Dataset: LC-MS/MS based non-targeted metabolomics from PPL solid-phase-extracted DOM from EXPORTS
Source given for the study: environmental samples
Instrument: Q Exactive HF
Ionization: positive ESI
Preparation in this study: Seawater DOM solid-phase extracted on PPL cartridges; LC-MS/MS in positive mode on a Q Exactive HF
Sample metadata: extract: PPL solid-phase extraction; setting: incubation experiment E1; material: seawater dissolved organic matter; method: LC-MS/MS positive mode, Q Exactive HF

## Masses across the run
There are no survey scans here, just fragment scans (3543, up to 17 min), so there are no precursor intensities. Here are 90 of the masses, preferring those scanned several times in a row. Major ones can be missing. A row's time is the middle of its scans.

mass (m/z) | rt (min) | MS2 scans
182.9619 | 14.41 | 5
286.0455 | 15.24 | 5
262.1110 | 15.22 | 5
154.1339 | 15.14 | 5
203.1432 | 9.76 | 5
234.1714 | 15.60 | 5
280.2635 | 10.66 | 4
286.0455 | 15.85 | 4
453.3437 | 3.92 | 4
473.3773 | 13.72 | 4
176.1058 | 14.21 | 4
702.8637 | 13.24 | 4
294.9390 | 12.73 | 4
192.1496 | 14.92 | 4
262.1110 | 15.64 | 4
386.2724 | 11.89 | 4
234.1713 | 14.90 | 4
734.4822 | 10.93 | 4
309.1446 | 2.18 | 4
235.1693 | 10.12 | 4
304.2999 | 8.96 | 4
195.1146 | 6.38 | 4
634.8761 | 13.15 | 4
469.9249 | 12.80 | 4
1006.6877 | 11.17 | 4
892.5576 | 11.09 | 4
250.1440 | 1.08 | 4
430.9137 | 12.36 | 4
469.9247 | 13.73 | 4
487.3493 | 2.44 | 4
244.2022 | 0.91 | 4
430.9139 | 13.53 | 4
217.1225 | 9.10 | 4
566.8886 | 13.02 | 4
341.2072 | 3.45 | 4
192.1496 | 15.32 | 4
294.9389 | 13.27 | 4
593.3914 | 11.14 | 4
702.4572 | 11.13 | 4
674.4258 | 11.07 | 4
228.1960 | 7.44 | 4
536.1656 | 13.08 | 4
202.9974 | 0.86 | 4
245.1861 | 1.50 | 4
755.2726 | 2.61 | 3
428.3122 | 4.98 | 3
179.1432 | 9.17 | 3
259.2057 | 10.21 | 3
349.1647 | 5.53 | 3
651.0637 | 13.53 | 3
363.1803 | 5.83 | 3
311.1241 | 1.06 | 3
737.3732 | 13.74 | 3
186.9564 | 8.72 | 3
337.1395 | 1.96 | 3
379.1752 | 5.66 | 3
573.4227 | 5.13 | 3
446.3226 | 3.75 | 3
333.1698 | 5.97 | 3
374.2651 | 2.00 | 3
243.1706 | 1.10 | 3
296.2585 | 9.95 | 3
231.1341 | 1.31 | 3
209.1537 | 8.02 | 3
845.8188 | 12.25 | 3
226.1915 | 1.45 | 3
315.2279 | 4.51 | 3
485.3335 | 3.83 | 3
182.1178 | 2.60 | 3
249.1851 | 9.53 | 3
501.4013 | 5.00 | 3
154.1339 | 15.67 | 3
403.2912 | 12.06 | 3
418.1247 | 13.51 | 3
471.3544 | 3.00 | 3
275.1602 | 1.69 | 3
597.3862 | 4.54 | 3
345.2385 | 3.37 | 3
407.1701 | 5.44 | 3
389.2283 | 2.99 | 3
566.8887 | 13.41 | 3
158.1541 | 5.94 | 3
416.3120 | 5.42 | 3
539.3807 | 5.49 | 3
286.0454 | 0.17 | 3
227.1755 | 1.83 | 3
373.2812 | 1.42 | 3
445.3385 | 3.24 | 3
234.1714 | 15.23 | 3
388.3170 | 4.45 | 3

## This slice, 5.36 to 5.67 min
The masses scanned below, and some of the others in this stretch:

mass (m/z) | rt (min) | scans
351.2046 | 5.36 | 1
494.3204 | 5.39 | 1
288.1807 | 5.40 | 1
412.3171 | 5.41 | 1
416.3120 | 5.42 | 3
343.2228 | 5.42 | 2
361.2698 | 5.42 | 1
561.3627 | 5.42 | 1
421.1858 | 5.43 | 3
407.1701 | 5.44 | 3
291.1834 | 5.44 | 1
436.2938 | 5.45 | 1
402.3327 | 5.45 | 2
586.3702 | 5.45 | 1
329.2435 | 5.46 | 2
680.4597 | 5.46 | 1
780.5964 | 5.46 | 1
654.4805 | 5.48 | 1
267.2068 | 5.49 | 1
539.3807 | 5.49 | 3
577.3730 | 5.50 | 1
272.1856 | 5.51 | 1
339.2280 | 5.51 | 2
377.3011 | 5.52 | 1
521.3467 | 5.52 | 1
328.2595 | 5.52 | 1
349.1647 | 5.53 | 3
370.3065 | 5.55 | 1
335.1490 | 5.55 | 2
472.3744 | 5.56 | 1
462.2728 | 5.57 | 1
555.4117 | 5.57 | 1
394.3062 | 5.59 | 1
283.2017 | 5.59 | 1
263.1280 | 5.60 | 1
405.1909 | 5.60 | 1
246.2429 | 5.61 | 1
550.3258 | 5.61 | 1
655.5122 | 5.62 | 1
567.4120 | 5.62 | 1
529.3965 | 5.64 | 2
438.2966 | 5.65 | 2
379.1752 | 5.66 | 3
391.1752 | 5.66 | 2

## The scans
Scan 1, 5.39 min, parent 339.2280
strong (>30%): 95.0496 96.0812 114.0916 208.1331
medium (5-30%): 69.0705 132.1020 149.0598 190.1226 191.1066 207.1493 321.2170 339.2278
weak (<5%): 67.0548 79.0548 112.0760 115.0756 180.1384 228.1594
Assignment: Likely formula C18H30N2O4 ([M+H]+, ion C18H31N2O4+).
Fragment ions: 69.0705 C5H9+; 95.0496 C6H7O+; 96.0812 C6H10N+; 114.0916 C6H12NO+; 132.1020 C6H14NO2+; 149.0598 C9H9O2+; 190.1226 C12H16NO+; 191.1066 C12H15O2+; 207.1493 C12H19N2O+; 208.1331 C12H18NO2+; 228.1594 C12H22NO3+; 339.2278 C18H31N2O4+ precursor

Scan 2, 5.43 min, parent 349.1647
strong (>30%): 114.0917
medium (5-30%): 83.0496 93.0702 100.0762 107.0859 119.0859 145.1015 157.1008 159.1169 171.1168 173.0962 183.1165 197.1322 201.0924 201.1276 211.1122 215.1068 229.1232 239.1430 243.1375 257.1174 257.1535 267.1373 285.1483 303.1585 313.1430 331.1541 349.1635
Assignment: Likely formula C19H24O6 ([M+H]+, ion C19H25O6+).
Fragment ions: 83.0496 C5H7O+; 93.0702 C7H9+; 107.0859 C8H11+; 119.0859 C9H11+; 145.1015 C11H13+; 157.1008 C12H13+; 159.1169 C12H15+; 171.1168 C13H15+; 173.0962 C12H13O+; 183.1165 C14H15+; 201.0924 C13H13O2+; 201.1276 C14H17O+; 211.1122 C15H15O+; 215.1068 C14H15O2+; 229.1232 C15H17O2+; 239.1430 C17H19O+; 257.1174 C16H17O3+ loss of C3H8O3; 257.1535 C17H21O2+ loss of C2H4O4; 349.1635 C19H25O6+ precursor

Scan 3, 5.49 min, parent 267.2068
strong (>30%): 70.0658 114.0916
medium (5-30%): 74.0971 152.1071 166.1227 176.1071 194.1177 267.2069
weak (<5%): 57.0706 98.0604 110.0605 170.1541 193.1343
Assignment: Likely formula C15H26N2O2 ([M+H]+, ion C15H27N2O2+).
Fragment ions: 70.0658 C4H8N+; 74.0971 C4H12N+; 114.0916 C6H12NO+; 152.1071 C9H14NO+; 166.1227 C10H16NO+; 193.1343 C11H17N2O+ loss of C4H10O; 194.1177 C11H16NO2+ loss of C4H11N; 267.2069 C15H27N2O2+ precursor

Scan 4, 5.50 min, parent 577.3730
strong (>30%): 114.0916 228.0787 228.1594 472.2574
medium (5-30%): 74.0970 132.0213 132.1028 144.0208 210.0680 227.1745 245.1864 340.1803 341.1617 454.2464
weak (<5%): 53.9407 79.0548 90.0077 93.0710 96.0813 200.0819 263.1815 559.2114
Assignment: Small ions: 132.1028 C6H14NO2+, 114.0916 C6H12NO+, 74.0970 C4H12N+.

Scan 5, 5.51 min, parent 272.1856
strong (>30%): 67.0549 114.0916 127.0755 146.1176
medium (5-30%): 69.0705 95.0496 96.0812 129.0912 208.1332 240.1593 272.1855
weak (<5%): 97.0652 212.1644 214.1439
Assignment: Ion formula C14H26NO4+; adduct and structure open. Class: Fatty Acyls.
Fragment ions: 67.0549 C5H7+; 69.0705 C5H9+; 95.0496 C6H7O+; 96.0812 C6H10N+; 114.0916 C6H12NO+; 127.0755 C7H11O2+; 129.0912 C7H13O2+; 146.1176 C7H16NO2+; 208.1332 C12H18NO2+; 240.1593 C13H22NO3+ loss of CH4O; 272.1855 C14H26NO4+ precursor

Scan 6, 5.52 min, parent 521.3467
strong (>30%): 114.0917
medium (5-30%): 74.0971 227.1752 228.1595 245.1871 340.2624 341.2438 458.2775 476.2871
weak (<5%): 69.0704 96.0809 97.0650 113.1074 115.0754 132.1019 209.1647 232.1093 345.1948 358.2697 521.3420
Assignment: Small ions: 114.0917 C6H12NO+, 74.0971 C4H12N+.

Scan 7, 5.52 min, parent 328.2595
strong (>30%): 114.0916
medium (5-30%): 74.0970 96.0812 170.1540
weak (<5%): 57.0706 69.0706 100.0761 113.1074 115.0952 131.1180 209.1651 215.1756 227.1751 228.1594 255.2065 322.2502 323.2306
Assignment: Likely formula C17H33N3O3 ([M+H]+, ion C17H34N3O3+). Class: Carboxylic acids and derivatives.
Fragment ions: 74.0970 C4H12N+; 96.0812 C6H10N+; 114.0916 C6H12NO+; 170.1540 C10H20NO+

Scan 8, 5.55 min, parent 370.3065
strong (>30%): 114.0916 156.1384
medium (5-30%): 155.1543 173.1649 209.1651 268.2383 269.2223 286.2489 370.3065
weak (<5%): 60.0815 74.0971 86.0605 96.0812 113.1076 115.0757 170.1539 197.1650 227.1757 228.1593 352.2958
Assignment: Likely formula C20H39N3O3 ([M+H]+, ion C20H40N3O3+). Class: Fatty Acyls.
Fragment ions: 96.0812 C6H10N+; 114.0916 C6H12NO+; 155.1543 C9H19N2+; 156.1384 C9H18NO+; 170.1539 C10H20NO+; 173.1649 C9H21N2O+; 209.1651 C12H21N2O+; 370.3065 C20H40N3O3+ precursor

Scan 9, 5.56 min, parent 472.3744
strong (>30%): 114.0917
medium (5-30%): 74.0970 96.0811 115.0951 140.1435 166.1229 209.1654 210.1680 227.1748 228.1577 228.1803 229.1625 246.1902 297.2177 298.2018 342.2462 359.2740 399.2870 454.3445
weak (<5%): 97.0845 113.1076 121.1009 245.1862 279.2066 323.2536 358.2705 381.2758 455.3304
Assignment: Tentative composition C25H50N3O5+.
Fragment ions: 74.0970 C4H12N+; 96.0811 C6H10N+; 113.1076 C6H13N2+; 114.0917 C6H12NO+; 121.1009 C9H13+; 140.1435 C9H18N+; 166.1229 C10H16NO+; 209.1654 C12H21N2O+; 297.2177 C16H29N2O3+; 298.2018 C16H28NO4+; 358.2705 C18H36N3O4+; 399.2870 C21H39N2O5+ loss of C4H11N

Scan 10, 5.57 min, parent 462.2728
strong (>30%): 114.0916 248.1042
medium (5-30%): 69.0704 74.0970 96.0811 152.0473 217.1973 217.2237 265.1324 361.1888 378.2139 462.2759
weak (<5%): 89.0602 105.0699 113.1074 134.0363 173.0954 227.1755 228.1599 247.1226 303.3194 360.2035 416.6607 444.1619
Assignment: Small ions: 114.0916 C6H12NO+, 96.0811 C6H10N+, 74.0970 C4H12N+, 69.0704 C5H9+.

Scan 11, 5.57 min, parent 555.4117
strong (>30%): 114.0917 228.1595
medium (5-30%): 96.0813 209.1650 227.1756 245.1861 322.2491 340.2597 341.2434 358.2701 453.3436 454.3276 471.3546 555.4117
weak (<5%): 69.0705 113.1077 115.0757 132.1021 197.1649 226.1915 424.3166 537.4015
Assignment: Likely formula C29H54N4O6 ([M+H]+, ion C29H55N4O6+).
Chance of each structure for C29H54N4O6 [M+H]+: CCCCC(=O)NCCCCCC(=O)NCCCCCC(=O)NCCCCCC(=O)NCCCCCC(=O)O (in silico) (0.16); none of these (0.84)
Fragment ions: 96.0813 C6H10N+; 114.0917 C6H12NO+; 209.1650 C12H21N2O+; 227.1756 C12H23N2O2+; 228.1595 C12H22NO3+; 245.1861 C12H25N2O3+; 322.2491 C18H32N3O2+; 340.2597 C18H34N3O3+; 471.3546 C24H47N4O5+ loss of C5H8O; 555.4117 C29H55N4O6+ precursor

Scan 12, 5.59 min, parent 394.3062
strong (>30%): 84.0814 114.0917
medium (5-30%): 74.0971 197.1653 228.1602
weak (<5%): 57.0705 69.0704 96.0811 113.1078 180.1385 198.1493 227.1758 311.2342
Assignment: Ion formula C22H40N3O3+; adduct and structure open. A better scan would help confirm this.
Fragment ions: 74.0971 C4H12N+; 84.0814 C5H10N+; 113.1078 C6H13N2+; 114.0917 C6H12NO+; 197.1653 C11H21N2O+; 228.1602 C12H22NO3+

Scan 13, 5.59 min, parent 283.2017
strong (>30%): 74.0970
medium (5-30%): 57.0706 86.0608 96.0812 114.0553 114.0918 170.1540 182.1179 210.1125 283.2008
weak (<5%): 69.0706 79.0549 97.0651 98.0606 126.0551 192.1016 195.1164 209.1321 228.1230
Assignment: Likely formula C15H26N2O3 ([M+H]+, ion C15H27N2O3+).
Fragment ions: 57.0706 C4H9+; 74.0970 C4H12N+; 86.0608 C4H8NO+; 96.0812 C6H10N+; 97.0651 C6H9O+; 114.0553 C5H8NO2+; 114.0918 C6H12NO+; 126.0551 C6H8NO2+; 170.1540 C10H20NO+; 182.1179 C10H16NO2+; 210.1125 C11H16NO3+ loss of C4H11N; 283.2008 C15H27N2O3+ precursor

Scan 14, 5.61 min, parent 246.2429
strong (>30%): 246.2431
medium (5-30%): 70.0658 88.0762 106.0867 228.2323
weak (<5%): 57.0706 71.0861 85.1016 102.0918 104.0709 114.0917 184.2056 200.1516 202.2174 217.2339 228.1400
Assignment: Ion formula C14H32NO2+; adduct and structure open.
Fragment ions: 57.0706 C4H9+; 71.0861 C5H11+; 85.1016 C6H13+; 202.2174 C12H28NO+ loss of C2H4O; 228.2323 C14H30NO+ loss of H2O; 246.2431 C14H32NO2+ precursor

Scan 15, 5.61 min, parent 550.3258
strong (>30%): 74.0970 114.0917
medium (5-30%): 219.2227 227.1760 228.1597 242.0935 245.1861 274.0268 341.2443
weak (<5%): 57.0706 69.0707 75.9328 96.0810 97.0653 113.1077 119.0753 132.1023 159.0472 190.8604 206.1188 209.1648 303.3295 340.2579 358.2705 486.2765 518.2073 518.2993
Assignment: Small ions: 114.0917 C6H12NO+, 74.0970 C4H12N+.

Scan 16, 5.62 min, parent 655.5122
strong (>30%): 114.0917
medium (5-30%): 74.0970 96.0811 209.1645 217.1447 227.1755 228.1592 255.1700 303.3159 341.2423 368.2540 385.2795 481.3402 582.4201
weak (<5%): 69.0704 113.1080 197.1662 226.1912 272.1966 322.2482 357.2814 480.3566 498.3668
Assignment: Small ions: 114.0917 C6H12NO+, 96.0811 C6H10N+, 74.0970 C4H12N+.

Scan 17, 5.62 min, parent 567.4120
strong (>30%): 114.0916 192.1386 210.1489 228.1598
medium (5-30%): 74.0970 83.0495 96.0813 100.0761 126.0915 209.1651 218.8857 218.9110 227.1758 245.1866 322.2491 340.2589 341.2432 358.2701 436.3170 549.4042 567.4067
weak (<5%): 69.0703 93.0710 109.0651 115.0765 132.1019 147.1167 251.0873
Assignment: Small ions: 126.0915 C7H12NO+, 114.0916 C6H12NO+, 100.0761 C5H10NO+, 96.0813 C6H10N+, 83.0495 C5H7O+, 74.0970 C4H12N+.

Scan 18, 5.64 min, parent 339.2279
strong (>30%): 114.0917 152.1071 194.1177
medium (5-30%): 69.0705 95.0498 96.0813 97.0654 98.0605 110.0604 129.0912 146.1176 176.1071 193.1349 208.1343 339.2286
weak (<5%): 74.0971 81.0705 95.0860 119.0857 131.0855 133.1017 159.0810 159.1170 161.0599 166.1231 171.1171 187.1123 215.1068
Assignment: Ion formula C18H31N2O4+; adduct and structure open.
Fragment ions: 69.0705 C5H9+; 74.0971 C4H12N+; 81.0705 C6H9+; 95.0498 C6H7O+; 95.0860 C7H11+; 96.0813 C6H10N+; 97.0654 C6H9O+; 98.0605 C5H8NO+; 110.0604 C6H8NO+; 114.0917 C6H12NO+; 119.0857 C9H11+; 129.0912 C7H13O2+; 131.0855 C10H11+; 133.1017 C10H13+; 146.1176 C7H16NO2+; 152.1071 C9H14NO+; 159.0810 C11H11O+; 159.1170 C12H15+; 161.0599 C10H9O2+; 166.1231 C10H16NO+; 171.1171 C13H15+; 176.1071 C11H14NO+; 193.1349 C11H17N2O+; 194.1177 C11H16NO2+; 208.1343 C12H18NO2+; 339.2286 C18H31N2O4+ precursor

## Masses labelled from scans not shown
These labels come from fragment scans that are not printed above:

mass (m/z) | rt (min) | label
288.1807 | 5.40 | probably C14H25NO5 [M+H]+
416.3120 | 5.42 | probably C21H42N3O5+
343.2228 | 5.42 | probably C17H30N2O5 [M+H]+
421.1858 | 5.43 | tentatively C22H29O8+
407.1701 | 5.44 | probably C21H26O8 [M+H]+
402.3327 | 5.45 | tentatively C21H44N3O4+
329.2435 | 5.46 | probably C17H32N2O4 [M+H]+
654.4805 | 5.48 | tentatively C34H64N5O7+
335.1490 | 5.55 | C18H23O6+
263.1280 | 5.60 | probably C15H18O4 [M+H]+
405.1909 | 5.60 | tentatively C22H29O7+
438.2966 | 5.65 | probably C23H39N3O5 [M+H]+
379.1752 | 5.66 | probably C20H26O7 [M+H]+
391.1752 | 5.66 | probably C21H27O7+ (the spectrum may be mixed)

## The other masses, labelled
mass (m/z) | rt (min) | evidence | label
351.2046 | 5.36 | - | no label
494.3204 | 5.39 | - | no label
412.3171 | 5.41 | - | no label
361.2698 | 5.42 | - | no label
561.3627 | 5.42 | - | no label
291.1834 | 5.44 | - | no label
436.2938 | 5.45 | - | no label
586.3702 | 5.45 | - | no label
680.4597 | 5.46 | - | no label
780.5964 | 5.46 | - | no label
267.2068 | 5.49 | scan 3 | probably C15H26N2O2 [M+H]+
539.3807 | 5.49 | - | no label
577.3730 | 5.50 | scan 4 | no label
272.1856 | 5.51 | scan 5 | C14H26NO4+
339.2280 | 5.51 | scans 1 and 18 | probably C18H30N2O4 [M+H]+
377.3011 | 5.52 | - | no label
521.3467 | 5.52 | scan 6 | no label
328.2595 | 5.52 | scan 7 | probably C17H33N3O3 [M+H]+
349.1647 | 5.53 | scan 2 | probably C19H24O6 [M+H]+
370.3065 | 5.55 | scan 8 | probably C20H39N3O3 [M+H]+
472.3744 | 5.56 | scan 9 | tentatively C25H50N3O5+
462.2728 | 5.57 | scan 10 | no label
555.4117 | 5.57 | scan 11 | probably C29H54N4O6 [M+H]+
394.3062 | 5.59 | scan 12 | probably C22H40N3O3+
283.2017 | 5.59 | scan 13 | probably C15H26N2O3 [M+H]+
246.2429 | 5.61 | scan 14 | C14H32NO2+
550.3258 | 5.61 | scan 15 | no label
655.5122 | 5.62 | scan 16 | no label
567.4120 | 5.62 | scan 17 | no label
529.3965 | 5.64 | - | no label